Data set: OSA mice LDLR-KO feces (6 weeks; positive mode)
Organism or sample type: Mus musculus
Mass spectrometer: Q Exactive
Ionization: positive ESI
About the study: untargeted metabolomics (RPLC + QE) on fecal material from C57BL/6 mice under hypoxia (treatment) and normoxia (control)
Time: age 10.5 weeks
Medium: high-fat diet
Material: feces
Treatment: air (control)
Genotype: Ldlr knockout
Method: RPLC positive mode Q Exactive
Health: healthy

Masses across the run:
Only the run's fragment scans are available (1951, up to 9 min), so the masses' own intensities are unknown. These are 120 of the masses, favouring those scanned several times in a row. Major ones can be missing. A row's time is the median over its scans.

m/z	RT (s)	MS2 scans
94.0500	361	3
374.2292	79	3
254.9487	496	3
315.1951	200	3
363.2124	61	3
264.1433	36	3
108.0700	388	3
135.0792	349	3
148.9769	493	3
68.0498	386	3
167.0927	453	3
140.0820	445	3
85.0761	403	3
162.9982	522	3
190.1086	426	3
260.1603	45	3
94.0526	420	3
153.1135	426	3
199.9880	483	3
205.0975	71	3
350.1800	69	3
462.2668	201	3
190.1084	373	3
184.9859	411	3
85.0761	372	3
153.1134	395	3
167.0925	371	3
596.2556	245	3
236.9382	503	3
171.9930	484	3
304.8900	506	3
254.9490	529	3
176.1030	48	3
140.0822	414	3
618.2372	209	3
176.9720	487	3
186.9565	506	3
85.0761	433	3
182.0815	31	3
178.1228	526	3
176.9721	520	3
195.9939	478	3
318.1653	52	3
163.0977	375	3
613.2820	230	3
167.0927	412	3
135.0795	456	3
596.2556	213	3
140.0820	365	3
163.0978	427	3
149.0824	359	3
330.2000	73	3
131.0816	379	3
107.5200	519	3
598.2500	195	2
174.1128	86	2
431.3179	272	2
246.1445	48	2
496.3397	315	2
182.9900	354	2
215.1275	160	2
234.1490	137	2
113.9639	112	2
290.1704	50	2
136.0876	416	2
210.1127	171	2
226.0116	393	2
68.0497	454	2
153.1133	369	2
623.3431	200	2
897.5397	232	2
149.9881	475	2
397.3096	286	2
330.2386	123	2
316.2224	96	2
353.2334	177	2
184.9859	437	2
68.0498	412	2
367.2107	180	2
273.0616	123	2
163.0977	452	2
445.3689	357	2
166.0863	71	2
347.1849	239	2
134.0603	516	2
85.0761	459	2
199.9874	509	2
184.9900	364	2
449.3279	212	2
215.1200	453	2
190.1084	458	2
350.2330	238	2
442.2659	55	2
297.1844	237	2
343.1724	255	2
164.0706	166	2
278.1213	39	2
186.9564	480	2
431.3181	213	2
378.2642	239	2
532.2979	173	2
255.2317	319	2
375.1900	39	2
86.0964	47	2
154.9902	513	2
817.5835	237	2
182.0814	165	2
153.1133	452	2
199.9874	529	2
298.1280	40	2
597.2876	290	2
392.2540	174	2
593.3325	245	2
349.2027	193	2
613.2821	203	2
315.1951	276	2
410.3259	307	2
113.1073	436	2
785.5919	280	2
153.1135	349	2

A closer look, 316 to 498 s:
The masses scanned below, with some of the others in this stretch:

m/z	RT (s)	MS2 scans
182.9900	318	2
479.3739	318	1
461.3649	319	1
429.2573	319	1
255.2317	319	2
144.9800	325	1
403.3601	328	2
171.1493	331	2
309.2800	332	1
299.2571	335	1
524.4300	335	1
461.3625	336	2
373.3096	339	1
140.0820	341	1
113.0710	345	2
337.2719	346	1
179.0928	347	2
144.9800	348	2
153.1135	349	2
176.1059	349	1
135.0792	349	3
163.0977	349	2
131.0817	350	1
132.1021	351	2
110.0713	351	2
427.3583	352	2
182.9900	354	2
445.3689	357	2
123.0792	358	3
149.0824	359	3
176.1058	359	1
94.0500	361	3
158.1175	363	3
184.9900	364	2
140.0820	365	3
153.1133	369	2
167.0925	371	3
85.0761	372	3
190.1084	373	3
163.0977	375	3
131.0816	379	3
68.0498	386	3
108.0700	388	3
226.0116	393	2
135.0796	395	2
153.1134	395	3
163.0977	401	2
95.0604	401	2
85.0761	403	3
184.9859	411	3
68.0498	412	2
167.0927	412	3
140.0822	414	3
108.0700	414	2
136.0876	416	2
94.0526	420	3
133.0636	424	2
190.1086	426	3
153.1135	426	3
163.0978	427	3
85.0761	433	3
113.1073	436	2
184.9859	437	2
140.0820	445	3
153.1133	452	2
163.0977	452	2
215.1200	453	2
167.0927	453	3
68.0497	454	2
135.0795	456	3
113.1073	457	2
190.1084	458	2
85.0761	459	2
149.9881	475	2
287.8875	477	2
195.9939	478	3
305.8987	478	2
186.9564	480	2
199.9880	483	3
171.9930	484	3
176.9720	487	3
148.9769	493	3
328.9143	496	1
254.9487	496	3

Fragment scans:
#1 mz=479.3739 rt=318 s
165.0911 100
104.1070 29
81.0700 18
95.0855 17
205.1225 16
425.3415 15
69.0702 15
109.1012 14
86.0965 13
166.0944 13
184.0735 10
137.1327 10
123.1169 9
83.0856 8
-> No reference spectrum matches. Formula: undetermined. Losses from the precursor: 3 H2O to 425.3415. By mass alone: 137.1327 C10H17+, 123.1169 C9H15+, 109.1012 C8H13+, 104.1070 C5H14NO+, 95.0855 C7H11+, 86.0965 C5H12N+, 83.0856 C6H11+, 81.0700 C6H9+, 69.0702 C5H9+.

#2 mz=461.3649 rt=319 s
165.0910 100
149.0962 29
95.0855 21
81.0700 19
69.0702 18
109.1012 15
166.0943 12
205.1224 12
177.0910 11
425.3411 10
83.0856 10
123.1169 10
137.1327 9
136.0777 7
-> Tentatively 13'-carboxy-alpha-tocopherol, Cc1c(C)c2c(c(C)c1O)CCC(C)(CCCC(C)CCCC(C)CCCC(C)C(=O)O)O2 or a related isomer (C29H48O4, [M+H]+). Confidence 0.52.
Annotated peaks:
  425.3411 C29H45O2+ (loss of 2 H2O)
  205.1224 C13H17O2+
  177.0910 C11H13O2+
  165.0910 C10H13O2+
  149.0962 C10H13O+
  137.1327 C10H17+
  123.1169 C9H15+
  109.1012 C8H13+
  95.0855 C7H11+
  83.0856 C6H11+
  81.0700 C6H9+
  69.0702 C5H9+

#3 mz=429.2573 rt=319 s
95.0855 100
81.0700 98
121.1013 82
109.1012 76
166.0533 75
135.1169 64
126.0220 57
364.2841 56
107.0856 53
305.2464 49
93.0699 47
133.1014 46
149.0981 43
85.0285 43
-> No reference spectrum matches. Formula candidates: C25H37N2O2S+, score 0.14. By mass alone: 135.1169 C10H15+, 133.1014 C10H13+, 121.1013 C9H13+, 109.1012 C8H13+, 107.0856 C8H11+, 95.0855 C7H11+, 93.0699 C7H9+, 85.0285 C4H5O2+, 81.0700 C6H9+.

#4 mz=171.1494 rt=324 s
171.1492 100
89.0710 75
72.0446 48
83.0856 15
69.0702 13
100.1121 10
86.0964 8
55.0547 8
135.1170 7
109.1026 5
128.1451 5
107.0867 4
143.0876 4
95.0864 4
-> Tentatively 3-Cyclohexyl-1,1-dimethylurea, CN(C)C(=O)NC1CCCCC1 (C9H18N2O, [M+H]+). Confidence 0.59.
Chance of each structure for C9H18N2O [M+H]+:
  3-Cyclohexyl-1,1-dimethylurea, CN(C)C(=O)NC1CCCCC1 59%
  not listed 41%
Annotated peaks:
  171.1492 C9H19N2O+ precursor
  107.0867 C8H11+
  100.1121 C6H14N+ (loss of C3H5NO)
  95.0864 C7H11+ (loss of C2H8N2O)
  89.0710 C3H9N2O+ (loss of C6H10)
  86.0964 C5H12N+ (loss of C4H7NO)
  83.0856 C6H11+ (loss of C3H8N2O)
  72.0446 C3H6NO+ (loss of C6H13N)
  69.0702 C5H9+ (loss of C4H10N2O)
  55.0547 C4H7+ (loss of C5H12N2O)

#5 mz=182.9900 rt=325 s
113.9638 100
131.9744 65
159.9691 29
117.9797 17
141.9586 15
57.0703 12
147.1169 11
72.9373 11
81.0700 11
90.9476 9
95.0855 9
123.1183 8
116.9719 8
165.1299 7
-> Likely inorganic or metal-containing ion. Confidence 0.80.

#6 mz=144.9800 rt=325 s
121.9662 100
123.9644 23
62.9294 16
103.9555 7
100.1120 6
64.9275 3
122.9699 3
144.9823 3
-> Likely inorganic or metal-containing ion. Confidence 0.80.

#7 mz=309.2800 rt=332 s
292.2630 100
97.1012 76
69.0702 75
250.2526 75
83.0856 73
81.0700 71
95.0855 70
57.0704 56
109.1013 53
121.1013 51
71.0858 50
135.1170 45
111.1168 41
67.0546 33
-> Ion formula C20H37O2+; adduct and structure open. Confidence 1.00.
Annotated peaks:
  135.1170 C10H15+ (loss of C10H22O2)
  121.1013 C9H13+ (loss of C11H24O2)
  111.1168 C8H15+ (loss of C12H22O2)
  109.1013 C8H13+
  97.1012 C7H13+
  95.0855 C7H11+
  83.0856 C6H11+
  81.0700 C6H9+
  71.0858 C5H11+
  69.0702 C5H9+
  67.0546 C5H7+
  57.0704 C4H9+

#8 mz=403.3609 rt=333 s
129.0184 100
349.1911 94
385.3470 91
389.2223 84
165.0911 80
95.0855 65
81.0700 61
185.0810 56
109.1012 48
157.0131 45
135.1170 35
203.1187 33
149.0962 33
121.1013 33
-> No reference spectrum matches. Formula: undetermined. By mass alone: 135.1170 C10H15+, 121.1013 C9H13+, 109.1012 C8H13+, 95.0855 C7H11+, 81.0700 C6H9+.

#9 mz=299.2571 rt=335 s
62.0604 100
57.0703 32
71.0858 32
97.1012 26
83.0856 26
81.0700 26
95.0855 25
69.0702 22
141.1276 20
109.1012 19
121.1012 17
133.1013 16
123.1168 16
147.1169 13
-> Ion formula C18H35O3+; adduct and structure open. Confidence 1.00. Likely class: Fatty Acyls.
Chance of each structure for C18H34O3 [M+H]+:
  10-Oxooctadecanoic acid, CCCCCCCCC(=O)CCCCCCCCC(=O)O 12%
  FA 18:1+1O, CCCCCCCCC1OC1CCCCCCCC(=O)O 7%
  not listed 81%
Annotated peaks:
  147.1169 C11H15+
  141.1276 C9H17O+ (loss of C9H18O2)
  133.1013 C10H13+
  123.1168 C9H15+ (loss of C9H20O3)
  121.1012 C9H13+
  109.1012 C8H13+ (loss of C10H22O3)
  97.1012 C7H13+
  95.0855 C7H11+
  83.0856 C6H11+
  81.0700 C6H9+
  71.0858 C5H11+
  69.0702 C5H9+
  57.0703 C4H9+

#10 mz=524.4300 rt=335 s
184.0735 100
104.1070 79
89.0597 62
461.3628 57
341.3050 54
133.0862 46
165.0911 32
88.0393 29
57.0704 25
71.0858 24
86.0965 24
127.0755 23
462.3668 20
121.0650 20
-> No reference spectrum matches. Formula: undetermined. By mass alone: 104.1070 C5H14NO+, 89.0597 C4H9O2+, 88.0393 C3H6NO2+, 86.0965 C5H12N+, 71.0858 C5H11+, 57.0704 C4H9+.

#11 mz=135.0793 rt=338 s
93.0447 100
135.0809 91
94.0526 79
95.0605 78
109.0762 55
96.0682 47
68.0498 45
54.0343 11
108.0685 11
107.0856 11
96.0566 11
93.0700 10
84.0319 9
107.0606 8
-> Best ion formula, uncertain: C9H11O+. This scan alone may not settle the call. Much of the strong signal is not assigned to this ion.

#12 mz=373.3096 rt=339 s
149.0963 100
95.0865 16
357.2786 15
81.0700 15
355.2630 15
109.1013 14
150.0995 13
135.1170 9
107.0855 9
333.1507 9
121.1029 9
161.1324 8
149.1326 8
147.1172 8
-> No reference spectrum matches. Formula candidates: C25H41O2+, score 0.54. Under C25H41O2+: assigned ions: 357.2786 C24H37O2+, 161.1324 C12H17+, 149.1326 C11H17+, 149.0963 C10H13O+, 147.1172 C11H15+, 135.1170 C10H15+, 109.1013 C8H13+, 107.0855 C8H11+, 95.0865 C7H11+, 81.0700 C6H9+.

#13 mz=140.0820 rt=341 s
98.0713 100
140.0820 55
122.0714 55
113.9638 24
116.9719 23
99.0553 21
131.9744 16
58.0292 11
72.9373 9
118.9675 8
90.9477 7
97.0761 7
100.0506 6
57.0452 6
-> Likely formula C6H9N3O ([M+H]+, ion C6H10N3O+). Confidence 0.84.
Annotated peaks:
  140.0820 C6H10N3O+ precursor
  122.0714 C6H8N3+ (loss of H2O)
  100.0506 C3H6N3O+ (loss of C3H4)
  99.0553 C4H7N2O+ (loss of C2H3N)
  98.0713 C4H8N3+ (loss of C2H2O)
  97.0761 C5H9N2+ (loss of HNCO)
  58.0292 C2H4NO+ (loss of C4H6N2)
  57.0452 C2H5N2+ (loss of C4H5NO)

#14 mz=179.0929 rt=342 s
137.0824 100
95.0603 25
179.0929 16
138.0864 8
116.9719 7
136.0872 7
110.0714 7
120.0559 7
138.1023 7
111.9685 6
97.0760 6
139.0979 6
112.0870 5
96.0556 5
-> Likely formula C8H10N4O ([M+H]+, ion C8H11N4O+). Confidence 0.85.
Annotated peaks:
  179.0929 C8H11N4O+ precursor
  137.0824 C6H9N4+ (loss of C2H2O)
  136.0872 C7H10N3+ (loss of HNCO)
  120.0559 C6H6N3+ (loss of C2H5NO)
  112.0870 C5H10N3+ (loss of C3HNO)
  110.0714 C5H8N3+ (loss of C3H3NO)
  97.0760 C5H9N2+ (loss of C3H2N2O)
  96.0556 C4H6N3+ (loss of C4H5NO)
  95.0603 C5H7N2+ (loss of C3H4N2O)

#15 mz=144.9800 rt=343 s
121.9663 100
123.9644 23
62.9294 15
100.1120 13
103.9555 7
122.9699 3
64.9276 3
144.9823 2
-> Likely inorganic or metal-containing ion. Confidence 0.80.

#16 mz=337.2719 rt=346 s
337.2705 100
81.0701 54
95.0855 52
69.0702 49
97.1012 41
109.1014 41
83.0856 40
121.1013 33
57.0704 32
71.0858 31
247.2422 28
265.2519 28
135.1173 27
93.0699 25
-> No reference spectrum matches. Formula: undetermined. By mass alone: 135.1173 C10H15+, 121.1013 C9H13+, 109.1014 C8H13+, 97.1012 C7H13+, 95.0855 C7H11+, 93.0699 C7H9+, 83.0856 C6H11+, 81.0701 C6H9+, 71.0858 C5H11+, 69.0702 C5H9+, 57.0704 C4H9+.

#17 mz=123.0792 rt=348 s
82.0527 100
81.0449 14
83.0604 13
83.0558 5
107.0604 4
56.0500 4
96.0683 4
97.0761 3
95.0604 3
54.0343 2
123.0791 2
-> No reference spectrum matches. Formula: undetermined. By mass alone: 83.0604 C4H7N2+, 81.0449 C4H5N2+.

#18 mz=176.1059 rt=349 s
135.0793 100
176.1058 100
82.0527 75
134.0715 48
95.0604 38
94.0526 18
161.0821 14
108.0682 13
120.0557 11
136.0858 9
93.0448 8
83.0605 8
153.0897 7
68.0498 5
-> Best ion formula, uncertain: C11H14NO+. This spectrum alone may not be enough to confirm it.

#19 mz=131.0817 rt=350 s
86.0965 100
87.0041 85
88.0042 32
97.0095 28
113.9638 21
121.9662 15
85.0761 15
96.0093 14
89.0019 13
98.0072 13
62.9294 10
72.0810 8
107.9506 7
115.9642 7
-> Best ion formula, uncertain: C5H11N2O2+. Another ion of the same compound would help confirm this. Much of the strong signal is not assigned to this ion.

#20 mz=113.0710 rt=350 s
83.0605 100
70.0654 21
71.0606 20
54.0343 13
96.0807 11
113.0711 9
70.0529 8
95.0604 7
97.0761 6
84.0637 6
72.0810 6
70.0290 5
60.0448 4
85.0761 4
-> Likely formula C5H8N2O ([M+H]+, ion C5H9N2O+). Confidence 0.78.
Annotated peaks:
  113.0711 C5H9N2O+ precursor
  95.0604 C5H7N2+ (loss of H2O)
  85.0761 C4H9N2+ (loss of CO)
  83.0605 C4H7N2+ (loss of CH2O)
  71.0606 C3H7N2+ (loss of C2H2O)
  70.0654 C4H8N+ (loss of HNCO)
  70.0290 C3H4NO+ (loss of C2H5N)
  60.0448 C2H6NO+ (loss of C3H3N)
  54.0343 C3H4N+ (loss of C2H5NO)

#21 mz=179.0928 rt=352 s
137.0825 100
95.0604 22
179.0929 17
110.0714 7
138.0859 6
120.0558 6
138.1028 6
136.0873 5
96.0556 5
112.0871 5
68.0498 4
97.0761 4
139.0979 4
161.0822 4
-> Likely formula C8H10N4O ([M+H]+, ion C8H11N4O+). Confidence 0.85.
Annotated peaks:
  179.0929 C8H11N4O+ precursor
  137.0825 C6H9N4+ (loss of C2H2O)
  136.0873 C7H10N3+ (loss of HNCO)
  120.0558 C6H6N3+ (loss of C2H5NO)
  112.0871 C5H10N3+ (loss of C3HNO)
  110.0714 C5H8N3+ (loss of C3H3NO)
  97.0761 C5H9N2+ (loss of C3H2N2O)
  96.0556 C4H6N3+ (loss of C4H5NO)
  95.0604 C5H7N2+ (loss of C3H4N2O)
  68.0498 C4H6N+ (loss of C4H5N3O)

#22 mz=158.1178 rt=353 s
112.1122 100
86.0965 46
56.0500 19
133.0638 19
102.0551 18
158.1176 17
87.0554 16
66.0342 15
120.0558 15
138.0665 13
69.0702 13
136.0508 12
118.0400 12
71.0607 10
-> Likely formula C8H15NO2 ([M+H]+, ion C8H16NO2+). Confidence 0.85.
Chance of each structure for C8H15NO2 [M+H]+:
  2-methyl-4-(2-methylpropyl)-1,3-oxazolidin-5-one, CC(C)CC1NC(C)OC1=O 19%
  not listed 81%
Annotated peaks:
  158.1176 C8H16NO2+ precursor
  112.1122 C7H14N+ (loss of CH2O2)
  102.0551 C4H8NO2+ (loss of C4H8)
  86.0965 C5H12N+ (loss of C3H4O2)
  69.0702 C5H9+ (loss of C3H7NO2)
  66.0342 C4H4N+
  56.0500 C3H6N+ (loss of C5H10O2)

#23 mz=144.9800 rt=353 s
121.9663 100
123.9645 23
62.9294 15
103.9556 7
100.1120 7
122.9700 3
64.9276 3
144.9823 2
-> Likely inorganic or metal-containing ion. Confidence 0.80.

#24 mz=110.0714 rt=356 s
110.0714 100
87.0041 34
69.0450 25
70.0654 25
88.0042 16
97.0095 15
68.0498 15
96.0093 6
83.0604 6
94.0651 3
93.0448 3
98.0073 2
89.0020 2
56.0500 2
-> Ion formula C5H8N3+; adduct and structure open. This scan alone may not settle the call.

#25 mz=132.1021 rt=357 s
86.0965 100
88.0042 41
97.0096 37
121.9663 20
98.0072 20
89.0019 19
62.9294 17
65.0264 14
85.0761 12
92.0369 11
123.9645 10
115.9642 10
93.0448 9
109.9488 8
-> Likely formula C6H13NO2 ([M+H]+, ion C6H14NO2+). Much of the strong signal is not assigned to this ion.

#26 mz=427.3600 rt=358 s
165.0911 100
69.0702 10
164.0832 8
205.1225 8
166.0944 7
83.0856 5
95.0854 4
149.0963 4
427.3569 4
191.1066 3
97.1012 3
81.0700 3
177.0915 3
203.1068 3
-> Likely formula C29H46O2 ([M+H]+, ion C29H47O2+). Confidence 0.84.
Chance of each structure for C29H46O2 [M+H]+:
  CC(C)=CCCC(C)=CCCC(C)CCCC1(C)CCc2c(C)c(O)c(C)c(C)c2O1 49%
  not listed 51%
Annotated peaks:
  427.3569 C29H47O2+ precursor
  205.1225 C13H17O2+
  165.0911 C10H13O2+
  83.0856 C6H11+
  69.0702 C5H9+

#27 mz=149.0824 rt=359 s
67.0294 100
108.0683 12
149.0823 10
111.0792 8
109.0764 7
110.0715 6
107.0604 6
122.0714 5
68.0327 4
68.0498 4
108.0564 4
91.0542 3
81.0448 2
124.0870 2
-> Likely formula C7H8N4 ([M+H]+, ion C7H9N4+). Confidence 0.79.
Chance of each structure for C7H8N4 [M+H]+:
  (2,6-dimethylpyrimidin-4-yl)cyanamide, Cc1cc(NC#N)nc(C)n1 40%
  (4,6-Dimethylpyrimidin-2-yl)cyanamide, Cc1cc(C)nc(NC#N)n1 14%
  5,7-dimethyl-[1,2,4]triazolo[1,5-a]pyrimidine, Cc1cc(C)n2ncnc2n1 10%
  not listed 36%
Annotated peaks:
  149.0823 C7H9N4+ precursor
  122.0714 C6H8N3+ (loss of HCN)
  110.0715 C5H8N3+ (loss of C2HN)
  109.0764 C6H9N2+ (loss of CN2)
  108.0683 C6H8N2+•
  107.0604 C6H7N2+ (loss of CH2N2)
  67.0294 C3H3N2+ (loss of C4H6N2)

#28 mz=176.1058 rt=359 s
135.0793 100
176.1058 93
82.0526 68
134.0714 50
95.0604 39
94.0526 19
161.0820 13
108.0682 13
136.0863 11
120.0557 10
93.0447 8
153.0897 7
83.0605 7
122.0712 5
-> Best ion formula, uncertain: C11H14NO+. This spectrum alone may not be enough to confirm it.

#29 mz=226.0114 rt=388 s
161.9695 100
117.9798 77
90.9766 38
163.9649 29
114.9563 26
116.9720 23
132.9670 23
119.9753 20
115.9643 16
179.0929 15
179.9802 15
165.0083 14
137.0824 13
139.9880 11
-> Likely inorganic or metal-containing ion. This scan alone may not settle the call. Confidence 0.76.

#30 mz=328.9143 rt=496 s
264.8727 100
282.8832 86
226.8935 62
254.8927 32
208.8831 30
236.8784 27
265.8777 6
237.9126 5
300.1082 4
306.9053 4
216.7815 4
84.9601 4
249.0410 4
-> Likely inorganic or metal-containing ion. Confidence 0.80.

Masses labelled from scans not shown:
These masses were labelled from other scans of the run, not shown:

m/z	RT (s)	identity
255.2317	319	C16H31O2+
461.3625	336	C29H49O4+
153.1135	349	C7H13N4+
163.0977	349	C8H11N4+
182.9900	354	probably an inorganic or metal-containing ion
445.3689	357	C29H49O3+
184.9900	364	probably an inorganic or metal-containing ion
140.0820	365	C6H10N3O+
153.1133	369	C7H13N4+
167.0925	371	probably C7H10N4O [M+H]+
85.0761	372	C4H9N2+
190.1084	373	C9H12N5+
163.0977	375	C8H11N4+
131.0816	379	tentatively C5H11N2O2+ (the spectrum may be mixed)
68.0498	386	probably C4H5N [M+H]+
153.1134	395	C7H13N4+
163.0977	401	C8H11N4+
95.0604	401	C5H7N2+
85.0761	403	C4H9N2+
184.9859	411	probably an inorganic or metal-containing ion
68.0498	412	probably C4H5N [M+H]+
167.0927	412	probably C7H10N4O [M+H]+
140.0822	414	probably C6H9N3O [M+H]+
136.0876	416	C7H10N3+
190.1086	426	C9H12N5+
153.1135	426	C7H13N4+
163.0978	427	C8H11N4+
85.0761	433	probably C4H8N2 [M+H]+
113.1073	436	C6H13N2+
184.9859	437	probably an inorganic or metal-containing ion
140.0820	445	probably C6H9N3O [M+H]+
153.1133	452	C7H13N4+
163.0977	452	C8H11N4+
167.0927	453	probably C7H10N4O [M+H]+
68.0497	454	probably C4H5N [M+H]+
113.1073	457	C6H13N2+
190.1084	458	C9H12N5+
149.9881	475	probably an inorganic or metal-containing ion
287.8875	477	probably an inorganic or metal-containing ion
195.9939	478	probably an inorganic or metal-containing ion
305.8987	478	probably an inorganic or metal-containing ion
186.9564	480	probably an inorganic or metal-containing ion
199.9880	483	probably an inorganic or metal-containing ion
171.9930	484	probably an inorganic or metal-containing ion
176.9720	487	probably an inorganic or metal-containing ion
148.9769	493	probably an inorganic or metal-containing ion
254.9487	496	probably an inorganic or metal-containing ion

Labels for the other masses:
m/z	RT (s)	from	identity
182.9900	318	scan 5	probably an inorganic or metal-containing ion
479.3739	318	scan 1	unknown
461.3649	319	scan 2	tentatively 13'-carboxy-alpha-tocopherol or an isomer, C29H48O4 [M+H]+
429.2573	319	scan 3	unknown
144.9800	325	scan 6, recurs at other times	probably an inorganic or metal-containing ion (perhaps background, or a peak's tail)
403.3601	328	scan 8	unknown
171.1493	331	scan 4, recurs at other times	tentatively 3-Cyclohexyl-1,1-dimethylurea, C9H18N2O [M+H]+ (perhaps background, or a peak's tail)
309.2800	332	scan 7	C20H37O2+
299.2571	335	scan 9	C18H35O3+
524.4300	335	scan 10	unknown
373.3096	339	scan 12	unknown
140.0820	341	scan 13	probably C6H9N3O [M+H]+
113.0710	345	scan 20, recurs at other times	probably C5H8N2O [M+H]+ (perhaps background, or a peak's tail)
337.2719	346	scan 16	unknown
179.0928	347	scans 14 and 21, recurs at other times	probably C8H10N4O [M+H]+ (perhaps background, or a peak's tail)
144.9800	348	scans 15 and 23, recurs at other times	probably an inorganic or metal-containing ion (perhaps background, or a peak's tail)
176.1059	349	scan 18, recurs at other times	tentatively C11H14NO+ (perhaps background, or a peak's tail)
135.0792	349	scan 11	tentatively C9H11O+ (the spectrum may be mixed)
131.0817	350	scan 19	tentatively C5H11N2O2+ (the spectrum may be mixed)
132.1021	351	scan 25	probably C6H13NO2 [M+H]+ (the spectrum may be mixed)
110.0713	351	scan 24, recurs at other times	probably C5H8N3+ (perhaps background, or a peak's tail)
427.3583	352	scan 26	probably C29H46O2 [M+H]+
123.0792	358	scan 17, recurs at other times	unknown (perhaps background, or a peak's tail)
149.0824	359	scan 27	probably C7H8N4 [M+H]+
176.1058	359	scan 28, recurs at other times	tentatively C11H14NO+ (perhaps background, or a peak's tail)
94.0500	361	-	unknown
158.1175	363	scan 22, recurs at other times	probably C8H15NO2 [M+H]+ (perhaps background, or a peak's tail)
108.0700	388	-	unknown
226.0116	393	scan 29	probably an inorganic or metal-containing ion
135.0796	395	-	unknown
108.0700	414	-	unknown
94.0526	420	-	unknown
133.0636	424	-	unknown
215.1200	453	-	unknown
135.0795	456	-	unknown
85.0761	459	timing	probably [M+NH4]+ of the molecule that gives 68.0497 (C4H5N)
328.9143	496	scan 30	probably an inorganic or metal-containing ion

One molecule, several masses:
- At 454 s, 2 masses probably come from one molecule, C4H5N: 68.0497 [M+H]+ and 85.0761 [M+NH4]+.